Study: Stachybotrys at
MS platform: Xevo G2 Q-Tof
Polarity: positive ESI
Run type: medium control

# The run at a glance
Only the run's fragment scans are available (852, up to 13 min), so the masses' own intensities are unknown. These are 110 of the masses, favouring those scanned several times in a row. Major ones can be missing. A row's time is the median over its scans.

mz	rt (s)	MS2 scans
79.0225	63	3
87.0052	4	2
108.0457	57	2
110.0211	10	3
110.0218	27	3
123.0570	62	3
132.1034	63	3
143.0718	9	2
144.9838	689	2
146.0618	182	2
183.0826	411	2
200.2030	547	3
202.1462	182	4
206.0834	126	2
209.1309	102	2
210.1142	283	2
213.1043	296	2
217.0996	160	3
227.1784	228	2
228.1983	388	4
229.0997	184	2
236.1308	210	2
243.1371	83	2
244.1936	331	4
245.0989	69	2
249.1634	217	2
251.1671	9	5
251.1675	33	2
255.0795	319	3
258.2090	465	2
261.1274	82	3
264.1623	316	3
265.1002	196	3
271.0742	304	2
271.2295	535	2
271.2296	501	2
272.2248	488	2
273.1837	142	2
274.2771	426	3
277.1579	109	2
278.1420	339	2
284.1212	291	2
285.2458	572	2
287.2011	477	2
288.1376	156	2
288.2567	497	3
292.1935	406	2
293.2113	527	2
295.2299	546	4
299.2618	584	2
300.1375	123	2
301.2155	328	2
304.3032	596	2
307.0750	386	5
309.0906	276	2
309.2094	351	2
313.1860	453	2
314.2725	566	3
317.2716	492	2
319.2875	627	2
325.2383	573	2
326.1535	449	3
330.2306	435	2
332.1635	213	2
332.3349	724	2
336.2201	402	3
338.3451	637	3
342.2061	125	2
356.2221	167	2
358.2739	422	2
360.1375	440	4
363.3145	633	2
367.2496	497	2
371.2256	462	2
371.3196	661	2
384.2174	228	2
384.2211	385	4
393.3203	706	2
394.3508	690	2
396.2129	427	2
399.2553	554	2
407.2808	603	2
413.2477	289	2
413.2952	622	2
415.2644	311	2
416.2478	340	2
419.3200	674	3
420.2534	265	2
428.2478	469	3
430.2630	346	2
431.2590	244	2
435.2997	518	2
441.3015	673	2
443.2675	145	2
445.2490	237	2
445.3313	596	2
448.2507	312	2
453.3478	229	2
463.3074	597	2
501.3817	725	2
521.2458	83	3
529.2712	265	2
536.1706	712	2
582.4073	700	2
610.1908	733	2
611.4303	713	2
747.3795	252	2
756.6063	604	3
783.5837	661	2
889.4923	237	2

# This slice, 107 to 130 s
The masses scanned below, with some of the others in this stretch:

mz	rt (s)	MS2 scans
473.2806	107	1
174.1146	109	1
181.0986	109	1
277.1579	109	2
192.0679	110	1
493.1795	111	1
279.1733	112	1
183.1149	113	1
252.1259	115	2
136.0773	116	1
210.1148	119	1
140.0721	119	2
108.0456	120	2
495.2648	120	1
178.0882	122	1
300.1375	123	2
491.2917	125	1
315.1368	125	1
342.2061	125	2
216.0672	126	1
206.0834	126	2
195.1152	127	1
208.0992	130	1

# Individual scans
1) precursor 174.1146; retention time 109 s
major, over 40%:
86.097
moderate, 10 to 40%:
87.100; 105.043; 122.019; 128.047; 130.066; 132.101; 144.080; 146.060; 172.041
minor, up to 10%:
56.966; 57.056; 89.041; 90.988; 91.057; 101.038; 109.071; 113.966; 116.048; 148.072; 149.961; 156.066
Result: Peaks explained: 132.101 C6H14NO2+, 86.097 C5H12N+. Likely formula C8H15NO3 ([M+H]+, ion C8H16NO3+). Confidence 0.85.
Structure candidates for C8H15NO3 [M+H]+, most likely first:
26% N-acetyl-l-leucine, CC(=O)NC(CC(C)C)C(=O)O
9% N-Acetyl-allo-isoleucine, CCC(C)C(NC(C)=O)C(=O)O
9% N-acetyl-d-norleucine, CCCCC(NC(C)=O)C(=O)O
56% not listed

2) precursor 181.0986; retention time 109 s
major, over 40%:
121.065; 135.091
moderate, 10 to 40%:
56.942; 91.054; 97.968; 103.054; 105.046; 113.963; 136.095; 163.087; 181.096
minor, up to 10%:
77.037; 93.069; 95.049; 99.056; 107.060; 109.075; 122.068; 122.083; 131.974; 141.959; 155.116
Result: Peaks explained: 163.087 C9H11N2O+, 135.091 C8H11N2+, 121.065 C8H9O+, 105.046 C6H5N2+. Composition C9H13N2O2+; not identified further. Confidence 0.99.

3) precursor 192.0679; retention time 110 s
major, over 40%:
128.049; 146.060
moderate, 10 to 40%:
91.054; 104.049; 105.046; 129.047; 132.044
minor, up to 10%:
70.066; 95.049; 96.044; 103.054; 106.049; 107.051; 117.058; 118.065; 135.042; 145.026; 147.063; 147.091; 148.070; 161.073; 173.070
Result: Likely (2-oxo-2,3-dihydro-1H-indol-3-yl)acetic acid, O=C(O)CC1C(O)=Nc2ccccc21 (C10H9NO3, [M+H]+). Confidence 0.83.
Structure candidates for C10H9NO3 [M+H]+, most likely first:
83% (2-oxo-2,3-dihydro-1H-indol-3-yl)acetic acid, O=C(O)CC1C(O)=Nc2ccccc21
17% not listed

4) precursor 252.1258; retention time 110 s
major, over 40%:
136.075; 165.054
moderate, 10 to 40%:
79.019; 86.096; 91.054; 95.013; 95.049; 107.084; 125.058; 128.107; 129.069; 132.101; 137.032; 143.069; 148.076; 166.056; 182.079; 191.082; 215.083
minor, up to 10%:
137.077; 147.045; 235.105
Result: Tentatively Tyr-C4:0, CCCC(=O)NC(Cc1ccc(O)cc1)C(=O)O (C13H17NO4, [M+H]+). Confidence 0.52. Likely class: Carboxylic acids and derivatives.
Structure candidates for C13H17NO4 [M+H]+, most likely first:
52% Tyr-C4:0, CCCC(=O)NC(Cc1ccc(O)cc1)C(=O)O
5% CC(C)C(=O)NC(Cc1ccc(O)cc1)C(=O)O
43% not listed

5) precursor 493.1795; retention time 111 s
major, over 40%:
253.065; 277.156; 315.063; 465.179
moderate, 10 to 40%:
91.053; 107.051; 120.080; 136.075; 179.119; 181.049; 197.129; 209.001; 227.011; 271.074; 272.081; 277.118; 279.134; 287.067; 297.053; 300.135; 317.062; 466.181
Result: Mass differences fit CO to 465.179. By mass alone: 120.080 C8H10N+. Commonly read as 120.080 (phenylalanine immonium), though other structures fit.

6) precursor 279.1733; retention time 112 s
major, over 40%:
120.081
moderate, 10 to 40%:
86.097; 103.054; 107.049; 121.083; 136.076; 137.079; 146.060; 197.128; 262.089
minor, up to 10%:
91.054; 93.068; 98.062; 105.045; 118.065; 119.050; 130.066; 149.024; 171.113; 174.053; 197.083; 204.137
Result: Assigned ions: 136.076 C8H10NO+, 120.081 C8H10N+, 86.097 C5H12N+. [M+H]+ of C15H22N2O3; probably H-Ile-Phe, CCC(C)C(N)C(=O)NC(Cc1ccccc1)C(=O)O or a near isomer. Confidence 0.78. Likely class: Carboxylic acids and derivatives.

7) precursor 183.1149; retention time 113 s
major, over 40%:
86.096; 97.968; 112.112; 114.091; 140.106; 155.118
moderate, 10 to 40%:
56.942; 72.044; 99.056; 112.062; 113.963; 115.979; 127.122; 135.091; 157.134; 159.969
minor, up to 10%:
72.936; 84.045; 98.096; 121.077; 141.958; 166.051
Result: Ion formula probably C9H15N2O2+. This spectrum alone may not be enough to confirm it. Confidence 0.81.

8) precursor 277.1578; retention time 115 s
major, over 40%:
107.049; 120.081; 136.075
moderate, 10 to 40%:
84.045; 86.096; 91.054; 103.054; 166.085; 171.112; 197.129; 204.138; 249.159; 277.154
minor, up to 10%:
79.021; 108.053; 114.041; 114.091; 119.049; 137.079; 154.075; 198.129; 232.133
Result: Fragment formulas: 136.075 C8H10NO+, 120.081 C8H10N+. Composition C15H21N2O3+; not identified further. Confidence 1.00.

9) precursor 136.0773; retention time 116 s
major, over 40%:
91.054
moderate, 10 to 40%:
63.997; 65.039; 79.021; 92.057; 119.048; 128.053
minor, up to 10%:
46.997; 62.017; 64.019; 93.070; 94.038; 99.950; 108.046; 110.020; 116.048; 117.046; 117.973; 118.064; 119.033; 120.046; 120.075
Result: Composition C8H10NO+; not identified further. May be an in-source fragment. Confidence 1.00.

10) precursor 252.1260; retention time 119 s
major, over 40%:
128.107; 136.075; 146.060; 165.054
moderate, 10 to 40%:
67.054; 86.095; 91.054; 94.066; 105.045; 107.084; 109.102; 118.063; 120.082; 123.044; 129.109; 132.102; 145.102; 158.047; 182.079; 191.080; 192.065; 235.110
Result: Tentatively Tyr-C4:0, CCCC(=O)NC(Cc1ccc(O)cc1)C(=O)O (C13H17NO4, [M+H]+). Confidence 0.52.
Structure candidates for C13H17NO4 [M+H]+, most likely first:
52% Tyr-C4:0, CCCC(=O)NC(Cc1ccc(O)cc1)C(=O)O
9% CC(C)C(=O)NC(Cc1ccc(O)cc1)C(=O)O
39% not listed

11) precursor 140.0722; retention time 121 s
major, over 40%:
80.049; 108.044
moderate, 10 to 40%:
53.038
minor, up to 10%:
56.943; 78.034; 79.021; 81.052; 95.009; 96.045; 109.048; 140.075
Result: Likely formula C7H9NO2 ([M+H]+, ion C7H10NO2+). Confidence 0.99.
Structure candidates for C7H9NO2 [M+H]+, most likely first:
18% 5-(methoxymethyl)-1h-pyrrole-2-carbaldehyde, COCc1ccc(C=O)[nH]1
4% methyl 1,4-dihydropyridine-3-carboxylate, COC(=O)C1=CNC=CC1
78% not listed

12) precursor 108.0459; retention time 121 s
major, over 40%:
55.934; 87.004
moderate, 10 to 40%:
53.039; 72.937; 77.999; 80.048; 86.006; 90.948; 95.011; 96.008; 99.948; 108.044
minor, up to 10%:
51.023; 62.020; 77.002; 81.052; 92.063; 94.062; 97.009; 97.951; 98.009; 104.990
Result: Composition C6H6NO+; not identified further. May be an in-source fragment. Some main peaks are unassigned, so the spectrum may be mixed.

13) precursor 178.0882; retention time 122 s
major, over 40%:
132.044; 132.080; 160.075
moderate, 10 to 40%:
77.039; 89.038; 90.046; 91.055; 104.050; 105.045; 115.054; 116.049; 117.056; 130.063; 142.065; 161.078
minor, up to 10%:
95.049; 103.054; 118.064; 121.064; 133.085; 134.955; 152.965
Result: Likely formula C10H11NO2 ([M+H]+, ion C10H12NO2+). Confidence 0.92.
Structure candidates for C10H11NO2 [M+H]+, most likely first:
14% 3-hydroxy-1,3,4,5-tetrahydro-1-benzazepin-2-one, O=C1Nc2ccccc2CCC1O
4% 3-(2-hydroxyethyl)-1,3-dihydroindol-2-one, O=C1Nc2ccccc2C1CCO
82% not listed

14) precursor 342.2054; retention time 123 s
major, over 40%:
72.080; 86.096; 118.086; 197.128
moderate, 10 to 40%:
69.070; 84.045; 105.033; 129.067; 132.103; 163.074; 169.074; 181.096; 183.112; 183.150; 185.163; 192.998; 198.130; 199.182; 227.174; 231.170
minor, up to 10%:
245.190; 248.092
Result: Fragment formulas: 197.128 C10H17N2O2+, 118.086 C5H12NO2+, 86.096 C5H12N+. Likely formula C16H27N3O5 ([M+H]+, ion C16H28N3O5+). Confidence 0.84.
Structure candidates, most likely first:
9% CCC(C)C(NC(=O)C1CCC(=O)N1)C(=O)NC(C(=O)O)C(C)C as [M+H]+ (in silico)
7% Glu-Ile-Val, CCC(C)C(NC(=O)C(N)CCC(=O)O)C(=O)NC(C(=O)O)C(C)C as [M+H-H2O]+
84% not listed

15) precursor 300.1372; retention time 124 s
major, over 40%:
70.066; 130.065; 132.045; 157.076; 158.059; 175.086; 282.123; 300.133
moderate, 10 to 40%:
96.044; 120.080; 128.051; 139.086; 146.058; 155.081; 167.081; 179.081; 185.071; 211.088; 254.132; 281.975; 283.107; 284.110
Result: Likely formula C16H17N3O3 ([M+H]+, ion C16H18N3O3+). Confidence 0.99.
Structure candidates for C16H17N3O3 [M+H]+, most likely first:
44% O=C1C2CC3(O)c4ccccc4NC3N2C(=O)C2CCCN12
5% O=C1NC(CC23OC2Nc2ccccc23)C(=O)N2CCCC12 (in silico)
51% not listed

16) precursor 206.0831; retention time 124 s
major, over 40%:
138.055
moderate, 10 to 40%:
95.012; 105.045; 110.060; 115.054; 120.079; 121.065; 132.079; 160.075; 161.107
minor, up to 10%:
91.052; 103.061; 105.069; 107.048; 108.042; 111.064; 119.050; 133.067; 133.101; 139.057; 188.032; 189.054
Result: Fragment formulas: 138.055 C7H8NO2+, 110.060 C6H8NO+, 95.012 C5H3O2+. Likely formula C11H11NO3 ([M+H]+, ion C11H12NO3+). Confidence 0.84.

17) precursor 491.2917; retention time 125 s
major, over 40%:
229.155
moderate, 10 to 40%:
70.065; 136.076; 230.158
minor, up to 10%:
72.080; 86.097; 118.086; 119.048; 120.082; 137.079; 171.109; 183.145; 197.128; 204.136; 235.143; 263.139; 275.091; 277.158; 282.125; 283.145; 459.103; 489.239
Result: Assigned ions: 229.155 C11H21N2O3+, 136.076 C8H10NO+, 70.065 C4H8N+. Likely formula C25H38N4O6 ([M+H]+, ion C25H39N4O6+). Confidence 0.96.
Structure candidates for C25H38N4O6 [M+H]+, most likely first:
45% tyrosyl-l-valyl-l-prolyl-l-leucine, CC(C)CC(NC(=O)C1CCCN1C(=O)C(NC(=O)C(N)Cc1ccc(O)cc1)C(C)C)C(=O)O
4% CCC(C)C(NC(=O)C1CCCN1C(=O)C(NC(=O)C(N)Cc1ccc(O)cc1)C(C)C)C(=O)O (in silico)
51% not listed

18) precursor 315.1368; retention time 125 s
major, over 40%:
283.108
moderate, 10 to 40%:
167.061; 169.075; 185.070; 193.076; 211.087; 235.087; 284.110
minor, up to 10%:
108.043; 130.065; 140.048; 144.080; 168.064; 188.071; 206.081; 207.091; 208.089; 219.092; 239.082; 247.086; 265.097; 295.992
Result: Fragment formulas: 283.108 C16H15N2O3+, 167.061 C11H7N2+. Likely formula C17H18N2O4 ([M+H]+, ion C17H19N2O4+). Confidence 0.94.
Structure candidates for C17H18N2O4 [M+H]+, most likely first:
13% COC(CC(=O)c1nccc2c1[nH]c1ccccc12)C(O)CO (in silico)
87% not listed

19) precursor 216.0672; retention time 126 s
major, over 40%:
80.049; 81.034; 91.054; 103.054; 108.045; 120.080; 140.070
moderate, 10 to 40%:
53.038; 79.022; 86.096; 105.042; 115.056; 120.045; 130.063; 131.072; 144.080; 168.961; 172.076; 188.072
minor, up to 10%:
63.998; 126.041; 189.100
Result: Likely formula C12H9NO3 ([M+H]+, ion C12H10NO3+). Confidence 0.83.

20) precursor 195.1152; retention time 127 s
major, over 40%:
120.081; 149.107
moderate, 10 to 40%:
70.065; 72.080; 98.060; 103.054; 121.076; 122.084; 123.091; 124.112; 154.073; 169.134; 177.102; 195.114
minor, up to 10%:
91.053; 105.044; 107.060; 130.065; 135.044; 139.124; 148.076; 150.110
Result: Composition C10H15N2O2+; not identified further. May be an in-source fragment. Confidence 0.95.

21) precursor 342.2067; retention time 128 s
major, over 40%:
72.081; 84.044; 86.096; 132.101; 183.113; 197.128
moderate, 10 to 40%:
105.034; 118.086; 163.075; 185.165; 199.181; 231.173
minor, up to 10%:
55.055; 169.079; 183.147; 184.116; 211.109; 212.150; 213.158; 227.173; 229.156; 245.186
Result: Fragments: 197.128 C10H17N2O2+, 183.113 C9H15N2O2+, 132.101 C6H14NO2+, 86.096 C5H12N+, 84.044 C4H6NO+, 72.081 C4H10N+. Likely formula C16H27N3O5 ([M+H]+, ion C16H28N3O5+). Confidence 0.78.
Structure candidates for C16H27N3O5 [M+H]+, most likely first:
9% CC(C)CC(NC(=O)C(NC(=O)C1CCC(=O)N1)C(C)C)C(=O)O (in silico)
4% CCC(C)C(NC(=O)C(NC(=O)C1CCC(=O)N1)C(C)C)C(=O)O (in silico)
87% not listed

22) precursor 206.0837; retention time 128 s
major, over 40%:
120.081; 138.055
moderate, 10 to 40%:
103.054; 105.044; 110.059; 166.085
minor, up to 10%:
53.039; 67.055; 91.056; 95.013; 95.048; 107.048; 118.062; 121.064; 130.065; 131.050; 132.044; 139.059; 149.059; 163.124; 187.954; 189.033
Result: Likely formula C11H11NO3 ([M+H]+, ion C11H12NO3+). Confidence 0.72.

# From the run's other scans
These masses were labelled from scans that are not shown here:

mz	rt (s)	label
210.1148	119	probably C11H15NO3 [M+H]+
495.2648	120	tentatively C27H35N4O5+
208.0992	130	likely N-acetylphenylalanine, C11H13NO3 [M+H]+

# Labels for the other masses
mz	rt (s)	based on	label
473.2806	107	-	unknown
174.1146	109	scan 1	probably C8H15NO3 [M+H]+
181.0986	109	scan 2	C9H13N2O2+
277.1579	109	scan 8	C15H21N2O3+
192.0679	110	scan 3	likely (2-oxo-2,3-dihydro-1H-indol-3-yl)acetic acid, C10H9NO3 [M+H]+
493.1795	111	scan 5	unknown
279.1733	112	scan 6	likely H-Ile-Phe or an isomer, C15H22N2O3 [M+H]+
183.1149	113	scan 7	tentatively C9H15N2O2+
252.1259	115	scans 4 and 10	tentatively Tyr-C4:0, C13H17NO4 [M+H]+
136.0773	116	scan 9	C8H10NO+
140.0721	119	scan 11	probably C7H9NO2 [M+H]+
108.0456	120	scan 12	probably C6H6NO+ (the spectrum may be mixed)
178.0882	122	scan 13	probably C10H11NO2 [M+H]+
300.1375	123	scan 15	probably C16H17N3O3 [M+H]+
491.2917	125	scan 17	probably C25H38N4O6 [M+H]+
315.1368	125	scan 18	probably C17H18N2O4 [M+H]+
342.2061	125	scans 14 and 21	probably C16H27N3O5 [M+H]+
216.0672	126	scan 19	probably C12H9NO3 [M+H]+
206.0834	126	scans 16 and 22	probably C11H11NO3 [M+H]+
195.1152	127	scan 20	C10H15N2O2+